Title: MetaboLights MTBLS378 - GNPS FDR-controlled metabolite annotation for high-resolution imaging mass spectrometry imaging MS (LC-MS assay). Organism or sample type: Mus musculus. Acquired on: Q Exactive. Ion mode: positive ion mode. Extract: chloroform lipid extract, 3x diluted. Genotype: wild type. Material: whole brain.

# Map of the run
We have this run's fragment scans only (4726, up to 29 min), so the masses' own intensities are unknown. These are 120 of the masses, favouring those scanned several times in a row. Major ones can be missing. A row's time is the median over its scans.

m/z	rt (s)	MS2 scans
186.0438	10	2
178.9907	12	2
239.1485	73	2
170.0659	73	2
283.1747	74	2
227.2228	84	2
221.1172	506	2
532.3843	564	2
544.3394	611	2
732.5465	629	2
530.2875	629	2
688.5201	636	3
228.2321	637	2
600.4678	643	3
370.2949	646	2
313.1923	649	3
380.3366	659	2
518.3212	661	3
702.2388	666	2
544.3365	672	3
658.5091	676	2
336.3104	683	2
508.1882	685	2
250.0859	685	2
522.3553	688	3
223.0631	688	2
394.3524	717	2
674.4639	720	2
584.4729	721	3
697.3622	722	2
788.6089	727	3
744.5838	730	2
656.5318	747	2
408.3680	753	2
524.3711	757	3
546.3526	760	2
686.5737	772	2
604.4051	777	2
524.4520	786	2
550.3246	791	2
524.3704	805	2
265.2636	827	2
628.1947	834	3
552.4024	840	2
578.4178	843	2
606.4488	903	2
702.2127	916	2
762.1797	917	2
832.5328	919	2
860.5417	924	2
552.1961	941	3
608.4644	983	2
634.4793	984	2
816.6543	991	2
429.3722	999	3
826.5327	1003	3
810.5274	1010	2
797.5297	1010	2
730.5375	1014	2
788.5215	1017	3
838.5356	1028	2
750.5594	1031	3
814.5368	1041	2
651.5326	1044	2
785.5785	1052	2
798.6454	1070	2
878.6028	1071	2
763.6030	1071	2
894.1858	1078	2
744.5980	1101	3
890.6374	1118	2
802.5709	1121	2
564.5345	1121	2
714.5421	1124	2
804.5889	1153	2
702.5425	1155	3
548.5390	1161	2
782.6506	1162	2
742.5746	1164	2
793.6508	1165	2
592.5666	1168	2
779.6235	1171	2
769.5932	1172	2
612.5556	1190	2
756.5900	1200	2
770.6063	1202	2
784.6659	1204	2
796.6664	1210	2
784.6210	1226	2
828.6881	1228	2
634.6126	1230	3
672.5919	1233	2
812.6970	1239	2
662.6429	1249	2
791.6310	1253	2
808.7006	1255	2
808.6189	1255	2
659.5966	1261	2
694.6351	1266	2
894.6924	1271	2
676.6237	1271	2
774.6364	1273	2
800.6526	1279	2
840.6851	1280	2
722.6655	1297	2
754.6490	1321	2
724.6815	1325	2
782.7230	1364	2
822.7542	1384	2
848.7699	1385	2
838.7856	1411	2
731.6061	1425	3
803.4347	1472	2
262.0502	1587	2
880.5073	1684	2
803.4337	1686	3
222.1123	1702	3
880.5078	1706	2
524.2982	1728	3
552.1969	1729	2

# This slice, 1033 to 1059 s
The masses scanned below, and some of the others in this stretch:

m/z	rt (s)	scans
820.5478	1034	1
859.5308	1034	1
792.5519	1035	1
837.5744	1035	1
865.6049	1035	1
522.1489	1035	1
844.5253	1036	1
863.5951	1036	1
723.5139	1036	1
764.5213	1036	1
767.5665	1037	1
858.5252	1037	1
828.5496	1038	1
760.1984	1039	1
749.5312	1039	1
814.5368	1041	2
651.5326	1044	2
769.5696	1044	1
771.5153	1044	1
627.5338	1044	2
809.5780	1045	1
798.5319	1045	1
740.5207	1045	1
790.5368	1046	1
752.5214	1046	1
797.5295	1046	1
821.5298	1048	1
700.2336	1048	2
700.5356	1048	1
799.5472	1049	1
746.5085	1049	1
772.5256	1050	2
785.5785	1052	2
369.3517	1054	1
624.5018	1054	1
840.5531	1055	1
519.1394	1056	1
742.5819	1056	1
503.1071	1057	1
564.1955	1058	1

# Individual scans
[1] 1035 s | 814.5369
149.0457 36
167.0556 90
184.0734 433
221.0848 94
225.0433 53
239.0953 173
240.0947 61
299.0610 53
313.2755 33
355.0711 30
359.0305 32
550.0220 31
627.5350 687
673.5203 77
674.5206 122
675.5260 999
Composition C45H78NNaO8P+; not identified further. (p = 0.96) Class: Glycerophospholipids. Another ion of the same compound would help confirm this.

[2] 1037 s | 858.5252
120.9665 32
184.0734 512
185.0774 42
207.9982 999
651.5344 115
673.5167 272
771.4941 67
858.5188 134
C46H78NNaO10P+; most likely C46H78NO10P as [M+Na]+. No structure assigned. (p = 0.94). Class: Glycerophospholipids.
Fragment ions:
207.9982 C3H8NNaO6P+
858.5188 C46H78NNaO10P+ precursor

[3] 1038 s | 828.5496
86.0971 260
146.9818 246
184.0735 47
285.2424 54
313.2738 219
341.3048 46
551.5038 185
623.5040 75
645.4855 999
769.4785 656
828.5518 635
C46H80NNaO8P+; most likely C46H80NO8P as [M+Na]+. No structure assigned. (p = 0.88). Class: Glycerophospholipids.
Fragment ions:
86.0971 C5H12N+
146.9818 C2H5NaO4P+
285.2424 C17H33O3+
313.2738 C19H37O3+
341.3048 C21H41O3+
551.5038 C35H67O4+
623.5040 C41H67O4+
769.4785 C43H71NaO8P+ loss of C3H9N
828.5518 C46H80NNaO8P+ precursor

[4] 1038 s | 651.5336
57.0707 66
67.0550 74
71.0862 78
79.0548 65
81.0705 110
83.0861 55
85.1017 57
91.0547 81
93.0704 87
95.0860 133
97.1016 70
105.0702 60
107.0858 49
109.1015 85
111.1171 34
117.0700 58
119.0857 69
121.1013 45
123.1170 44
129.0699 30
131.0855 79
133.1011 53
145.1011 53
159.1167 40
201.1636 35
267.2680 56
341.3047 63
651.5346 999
C43H71O4+; most likely C43H72O5 as [M+H-H2O]+. No structure assigned. (p = 0.92). Class: Glycerolipids.
Fragment ions:
57.0707 C4H9+
67.0550 C5H7+
71.0862 C5H11+
79.0548 C6H7+
81.0705 C6H9+
83.0861 C6H11+
85.1017 C6H13+
91.0547 C7H7+
93.0704 C7H9+
95.0860 C7H11+
97.1016 C7H13+
105.0702 C8H9+
107.0858 C8H11+
109.1015 C8H13+
111.1171 C8H15+
117.0700 C9H9+
119.0857 C9H11+
121.1013 C9H13+
123.1170 C9H15+
129.0699 C10H9+
131.0855 C10H11+
133.1011 C10H13+
145.1011 C11H13+
159.1167 C12H15+
201.1636 C15H21+
267.2680 C18H35O+
341.3047 C21H41O3+
651.5346 C43H71O4+ precursor

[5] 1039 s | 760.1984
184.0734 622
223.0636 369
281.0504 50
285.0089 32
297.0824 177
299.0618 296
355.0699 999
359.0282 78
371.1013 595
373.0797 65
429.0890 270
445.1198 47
Likely siloxane background ion. This scan alone may not settle the call. (p = 0.93)

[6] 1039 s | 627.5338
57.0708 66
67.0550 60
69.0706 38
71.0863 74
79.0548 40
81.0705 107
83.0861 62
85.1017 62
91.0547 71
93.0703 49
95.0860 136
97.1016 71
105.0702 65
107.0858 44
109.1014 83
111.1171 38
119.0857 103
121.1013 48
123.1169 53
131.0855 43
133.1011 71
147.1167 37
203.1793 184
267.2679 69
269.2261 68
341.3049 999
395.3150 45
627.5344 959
Best ion formula, uncertain: C41H71O4+.
Fragment ions:
57.0708 C4H9+
67.0550 C5H7+
71.0863 C5H11+
79.0548 C6H7+
81.0705 C6H9+
83.0861 C6H11+
85.1017 C6H13+
91.0547 C7H7+
93.0703 C7H9+
95.0860 C7H11+
97.1016 C7H13+
105.0702 C8H9+
107.0858 C8H11+
109.1014 C8H13+
119.0857 C9H11+
121.1013 C9H13+
123.1169 C9H15+
131.0855 C10H11+
133.1011 C10H13+
203.1793 C15H23+
267.2679 C18H35O+
269.2261 C20H29+
341.3049 C21H41O3+
395.3150 C24H43O4+
627.5344 C41H71O4+ precursor

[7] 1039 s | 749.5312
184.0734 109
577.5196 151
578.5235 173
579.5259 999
C40H78O10P+; most likely C40H77O10P as [M+H]+. No structure assigned. (p = 0.87). Class: Glycerophospholipids.
Fragment ions:
577.5196 C37H69O4+

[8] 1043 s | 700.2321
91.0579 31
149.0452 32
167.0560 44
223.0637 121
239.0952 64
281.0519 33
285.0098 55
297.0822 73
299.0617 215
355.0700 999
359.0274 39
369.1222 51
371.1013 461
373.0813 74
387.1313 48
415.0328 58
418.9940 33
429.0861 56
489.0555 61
Likely siloxane background ion. (p = 0.95)

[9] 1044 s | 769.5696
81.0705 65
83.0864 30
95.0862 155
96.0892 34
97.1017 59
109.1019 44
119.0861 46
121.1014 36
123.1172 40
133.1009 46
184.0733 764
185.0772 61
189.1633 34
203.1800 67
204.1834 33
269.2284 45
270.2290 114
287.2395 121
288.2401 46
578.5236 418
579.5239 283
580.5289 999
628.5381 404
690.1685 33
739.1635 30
Small ions: 97.1017 C7H13+, 95.0862 C7H11+, 81.0705 C6H9+.

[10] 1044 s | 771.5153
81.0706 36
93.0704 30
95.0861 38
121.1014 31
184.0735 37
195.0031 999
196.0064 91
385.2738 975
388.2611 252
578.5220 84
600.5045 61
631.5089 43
Appears at about the same time as scan 7, and the two masses fit one molecule, C40H77O10P, as [M+H]+ there and [M+Na]+ here. So this ion is probably C40H77NaO10P+.
Fragment ions:
195.0031 C3H9NaO6P+
385.2738 C25H37O3+
388.2611 C24H36O4+•
631.5089 C36H72O6P+

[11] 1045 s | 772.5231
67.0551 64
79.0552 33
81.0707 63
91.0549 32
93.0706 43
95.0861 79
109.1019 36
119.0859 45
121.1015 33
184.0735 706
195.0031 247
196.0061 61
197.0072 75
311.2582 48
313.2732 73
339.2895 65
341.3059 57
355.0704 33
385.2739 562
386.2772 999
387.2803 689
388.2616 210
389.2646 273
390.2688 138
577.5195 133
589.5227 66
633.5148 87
Best ion formula, uncertain: C45H75NO7P+. This scan alone may not settle the call. (p = 0.79).
Fragment ions:
67.0551 C5H7+
81.0707 C6H9+
93.0706 C7H9+
95.0861 C7H11+
119.0859 C9H11+
311.2582 C19H35O3+
313.2732 C19H37O3+
339.2895 C21H39O3+
341.3059 C21H41O3+
385.2739 C25H37O3+
388.2616 C20H39NO4P+
577.5195 C37H69O4+

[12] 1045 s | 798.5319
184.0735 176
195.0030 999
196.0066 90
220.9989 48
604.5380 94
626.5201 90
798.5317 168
Best ion formula, uncertain: C42H79NaO10P+.

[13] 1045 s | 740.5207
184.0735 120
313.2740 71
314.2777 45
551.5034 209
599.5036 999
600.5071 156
Composition C41H75NO8P+; not identified further. (p = 1.00). Class: Glycerophospholipids.
Fragment ions:
313.2740 C19H37O3+
551.5034 C35H67O4+
599.5036 C39H67O4+

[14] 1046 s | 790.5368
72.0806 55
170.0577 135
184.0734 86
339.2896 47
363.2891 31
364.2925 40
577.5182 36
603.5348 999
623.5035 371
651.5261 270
Probably PE 40:7, C45H76NO8P, as [M+H]+. (p = 0.78).
Fragment ions:
72.0806 C4H10N+
170.0577 C4H13NO4P+
339.2896 C21H39O3+
603.5348 C39H71O4+

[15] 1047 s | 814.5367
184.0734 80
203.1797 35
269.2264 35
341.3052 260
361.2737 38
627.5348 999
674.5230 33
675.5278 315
Best ion formula, uncertain: C47H77NO8P+. (p = 0.62).
Fragment ions:
341.3052 C21H41O3+
627.5348 C41H71O4+

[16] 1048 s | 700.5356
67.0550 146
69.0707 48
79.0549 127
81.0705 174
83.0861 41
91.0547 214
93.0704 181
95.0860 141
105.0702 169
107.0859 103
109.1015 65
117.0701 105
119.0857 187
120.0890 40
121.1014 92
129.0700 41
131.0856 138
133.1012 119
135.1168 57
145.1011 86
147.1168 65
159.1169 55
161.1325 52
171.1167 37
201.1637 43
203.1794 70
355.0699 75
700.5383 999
Small ions: 171.1167 C13H15+, 161.1325 C12H17+, 159.1169 C12H15+, 147.1168 C11H15+, 145.1011 C11H13+, 135.1168 C10H15+, 133.1012 C10H13+, 131.0856 C10H11+, 129.0700 C10H9+, 121.1014 C9H13+, 119.0857 C9H11+, 117.0701 C9H9+, 109.1015 C8H13+, 107.0859 C8H11+, 105.0702 C8H9+, 95.0860 C7H11+, 93.0704 C7H9+, 91.0547 C7H7+, 83.0861 C6H11+, 81.0705 C6H9+, 79.0549 C6H7+. Possible markers: 91.0547 (benzyl or tropylium).

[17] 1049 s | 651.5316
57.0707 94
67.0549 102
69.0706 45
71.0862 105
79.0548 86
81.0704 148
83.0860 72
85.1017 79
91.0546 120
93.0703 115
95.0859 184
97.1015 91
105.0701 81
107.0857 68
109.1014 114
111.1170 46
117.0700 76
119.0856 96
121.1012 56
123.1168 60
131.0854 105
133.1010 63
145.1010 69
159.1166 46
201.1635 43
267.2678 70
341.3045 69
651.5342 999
Best ion formula, uncertain: C43H71O4+.
Fragment ions:
57.0707 C4H9+
67.0549 C5H7+
69.0706 C5H9+
71.0862 C5H11+
79.0548 C6H7+
81.0704 C6H9+
83.0860 C6H11+
85.1017 C6H13+
91.0546 C7H7+
93.0703 C7H9+
95.0859 C7H11+
97.1015 C7H13+
105.0701 C8H9+
107.0857 C8H11+
109.1014 C8H13+
111.1170 C8H15+
117.0700 C9H9+
119.0856 C9H11+
121.1012 C9H13+
123.1168 C9H15+
131.0854 C10H11+
133.1010 C10H13+
145.1010 C11H13+
159.1166 C12H15+
201.1635 C15H21+
267.2678 C18H35O+
341.3045 C21H41O3+
651.5342 C43H71O4+ precursor

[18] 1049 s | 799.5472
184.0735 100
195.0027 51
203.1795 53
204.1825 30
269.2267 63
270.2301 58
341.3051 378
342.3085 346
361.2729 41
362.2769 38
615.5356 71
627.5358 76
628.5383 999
Best ion formula, uncertain: C44H80O10P+.

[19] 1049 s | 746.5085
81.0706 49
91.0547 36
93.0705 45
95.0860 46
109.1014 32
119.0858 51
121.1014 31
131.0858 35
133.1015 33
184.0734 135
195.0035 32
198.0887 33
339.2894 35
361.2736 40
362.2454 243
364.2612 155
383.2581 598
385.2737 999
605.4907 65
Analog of PE O-40:7; mass difference -30.0470, -C2H6. (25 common, 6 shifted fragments) That gives C43H72NO7P ([M+H]+). Treat the relationship as a lead only.
Fragment ions:
81.0706 C6H9+
91.0547 C7H7+
93.0705 C7H9+
95.0860 C7H11+
109.1014 C8H13+
119.0858 C9H11+
121.1014 C9H13+
131.0858 C10H11+
133.1015 C10H13+
362.2454 C18H37NO4P+
385.2737 C25H37O3+

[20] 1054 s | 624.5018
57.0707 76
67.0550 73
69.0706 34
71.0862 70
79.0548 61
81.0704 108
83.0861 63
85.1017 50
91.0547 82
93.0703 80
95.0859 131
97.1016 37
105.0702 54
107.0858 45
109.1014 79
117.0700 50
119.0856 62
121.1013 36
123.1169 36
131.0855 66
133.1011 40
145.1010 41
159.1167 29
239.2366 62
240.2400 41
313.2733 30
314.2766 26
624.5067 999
Small ions: 159.1167 C12H15+, 145.1010 C11H13+, 133.1011 C10H13+, 131.0855 C10H11+, 123.1169 C9H15+, 121.1013 C9H13+, 119.0856 C9H11+, 117.0700 C9H9+, 109.1014 C8H13+, 107.0858 C8H11+, 105.0702 C8H9+, 97.1016 C7H13+, 95.0859 C7H11+, 93.0703 C7H9+, 91.0547 C7H7+, 85.1017 C6H13+, 83.0861 C6H11+, 81.0704 C6H9+, 79.0548 C6H7+, 71.0862 C5H11+, 69.0706 C5H9+, 67.0550 C5H7+. Possible markers: 91.0547 (benzyl or tropylium).

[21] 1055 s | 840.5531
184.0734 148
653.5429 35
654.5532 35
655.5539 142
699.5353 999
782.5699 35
Composition C49H79NO8P+; not identified further. (p = 0.96). Class: Glycerophospholipids.
Fragment ions:
655.5539 C42H73NO4+•
699.5353 C47H71O4+

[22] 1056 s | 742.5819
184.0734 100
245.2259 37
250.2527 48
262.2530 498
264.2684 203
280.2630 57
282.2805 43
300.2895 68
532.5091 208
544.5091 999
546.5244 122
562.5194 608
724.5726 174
C42H80NO9+; most likely C42H79NO9 as [M+H]+. No structure assigned. (p = 0.99). Class: Sphingolipids.
Fragment ions:
250.2527 C17H32N+
262.2530 C18H32N+
264.2684 C18H34N+
280.2630 C18H34NO+
282.2805 C18H36NO+
300.2895 C18H38NO2+
532.5091 C35H66NO2+
544.5091 C36H66NO2+
546.5244 C36H68NO2+
562.5194 C36H68NO3+
724.5726 C42H78NO8+ loss of H2O

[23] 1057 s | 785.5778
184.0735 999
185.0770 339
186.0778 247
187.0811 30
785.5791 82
Composition C41H83N2NaO8P+; not identified further. Another ion of the same compound would help confirm this. (p = 0.91)

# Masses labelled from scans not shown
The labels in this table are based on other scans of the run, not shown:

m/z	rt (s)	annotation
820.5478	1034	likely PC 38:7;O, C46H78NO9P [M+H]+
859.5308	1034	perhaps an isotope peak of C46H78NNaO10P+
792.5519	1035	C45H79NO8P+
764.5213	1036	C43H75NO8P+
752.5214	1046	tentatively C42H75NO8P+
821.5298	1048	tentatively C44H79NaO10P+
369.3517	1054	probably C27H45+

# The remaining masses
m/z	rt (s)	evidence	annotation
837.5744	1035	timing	probably [M+NH4]+ of the molecule that gives 820.5478 (likely PC 38:7;O)
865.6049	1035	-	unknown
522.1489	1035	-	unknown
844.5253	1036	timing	probably [M+K]+ of the molecule that gives 828.5496 (C46H80NO8P)
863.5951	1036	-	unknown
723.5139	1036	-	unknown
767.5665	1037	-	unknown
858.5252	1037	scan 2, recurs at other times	probably C46H78NO10P [M+Na]+ (perhaps background, or a peak's tail)
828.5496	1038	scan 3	probably C46H80NO8P [M+Na]+
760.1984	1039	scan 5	probably a siloxane background ion
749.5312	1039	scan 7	probably C40H77O10P [M+H]+
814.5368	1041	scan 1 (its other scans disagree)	probably C45H78NNaO8P+
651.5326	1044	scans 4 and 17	probably C43H72O5 [M+H-H2O]+
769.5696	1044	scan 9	unknown
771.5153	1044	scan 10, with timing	probably [M+Na]+ of the molecule that gives 749.5312 (C40H77O10P)
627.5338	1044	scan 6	tentatively C41H71O4+
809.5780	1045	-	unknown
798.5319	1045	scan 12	perhaps an isotope peak of C42H79NaO10P+
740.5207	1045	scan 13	C41H75NO8P+
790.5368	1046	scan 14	likely PE 40:7, C45H76NO8P [M+H]+
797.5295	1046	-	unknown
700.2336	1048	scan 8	probably a siloxane background ion
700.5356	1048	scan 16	unknown
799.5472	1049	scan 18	tentatively C44H80O10P+
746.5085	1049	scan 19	probably C43H72NO7P [M+H]+
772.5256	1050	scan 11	tentatively C45H75NO7P+
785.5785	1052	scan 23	probably C41H83N2NaO8P+
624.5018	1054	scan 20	unknown
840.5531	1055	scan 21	C49H79NO8P+
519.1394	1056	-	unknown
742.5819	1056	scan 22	probably C42H79NO9 [M+H]+
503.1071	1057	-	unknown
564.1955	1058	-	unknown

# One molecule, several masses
- At 1034 s, 2 masses probably come from one molecule, likely PC 38:7;O (C46H78NO9P): 820.5478 [M+H]+ and 837.5744 [M+NH4]+.
- At 1038 s, 2 masses probably come from one molecule, C46H80NO8P: 828.5496 [M+Na]+ and 844.5253 [M+K]+.
- At 1039 s, 2 masses probably come from one molecule, C40H77O10P: 749.5312 [M+H]+ and 771.5153 [M+Na]+.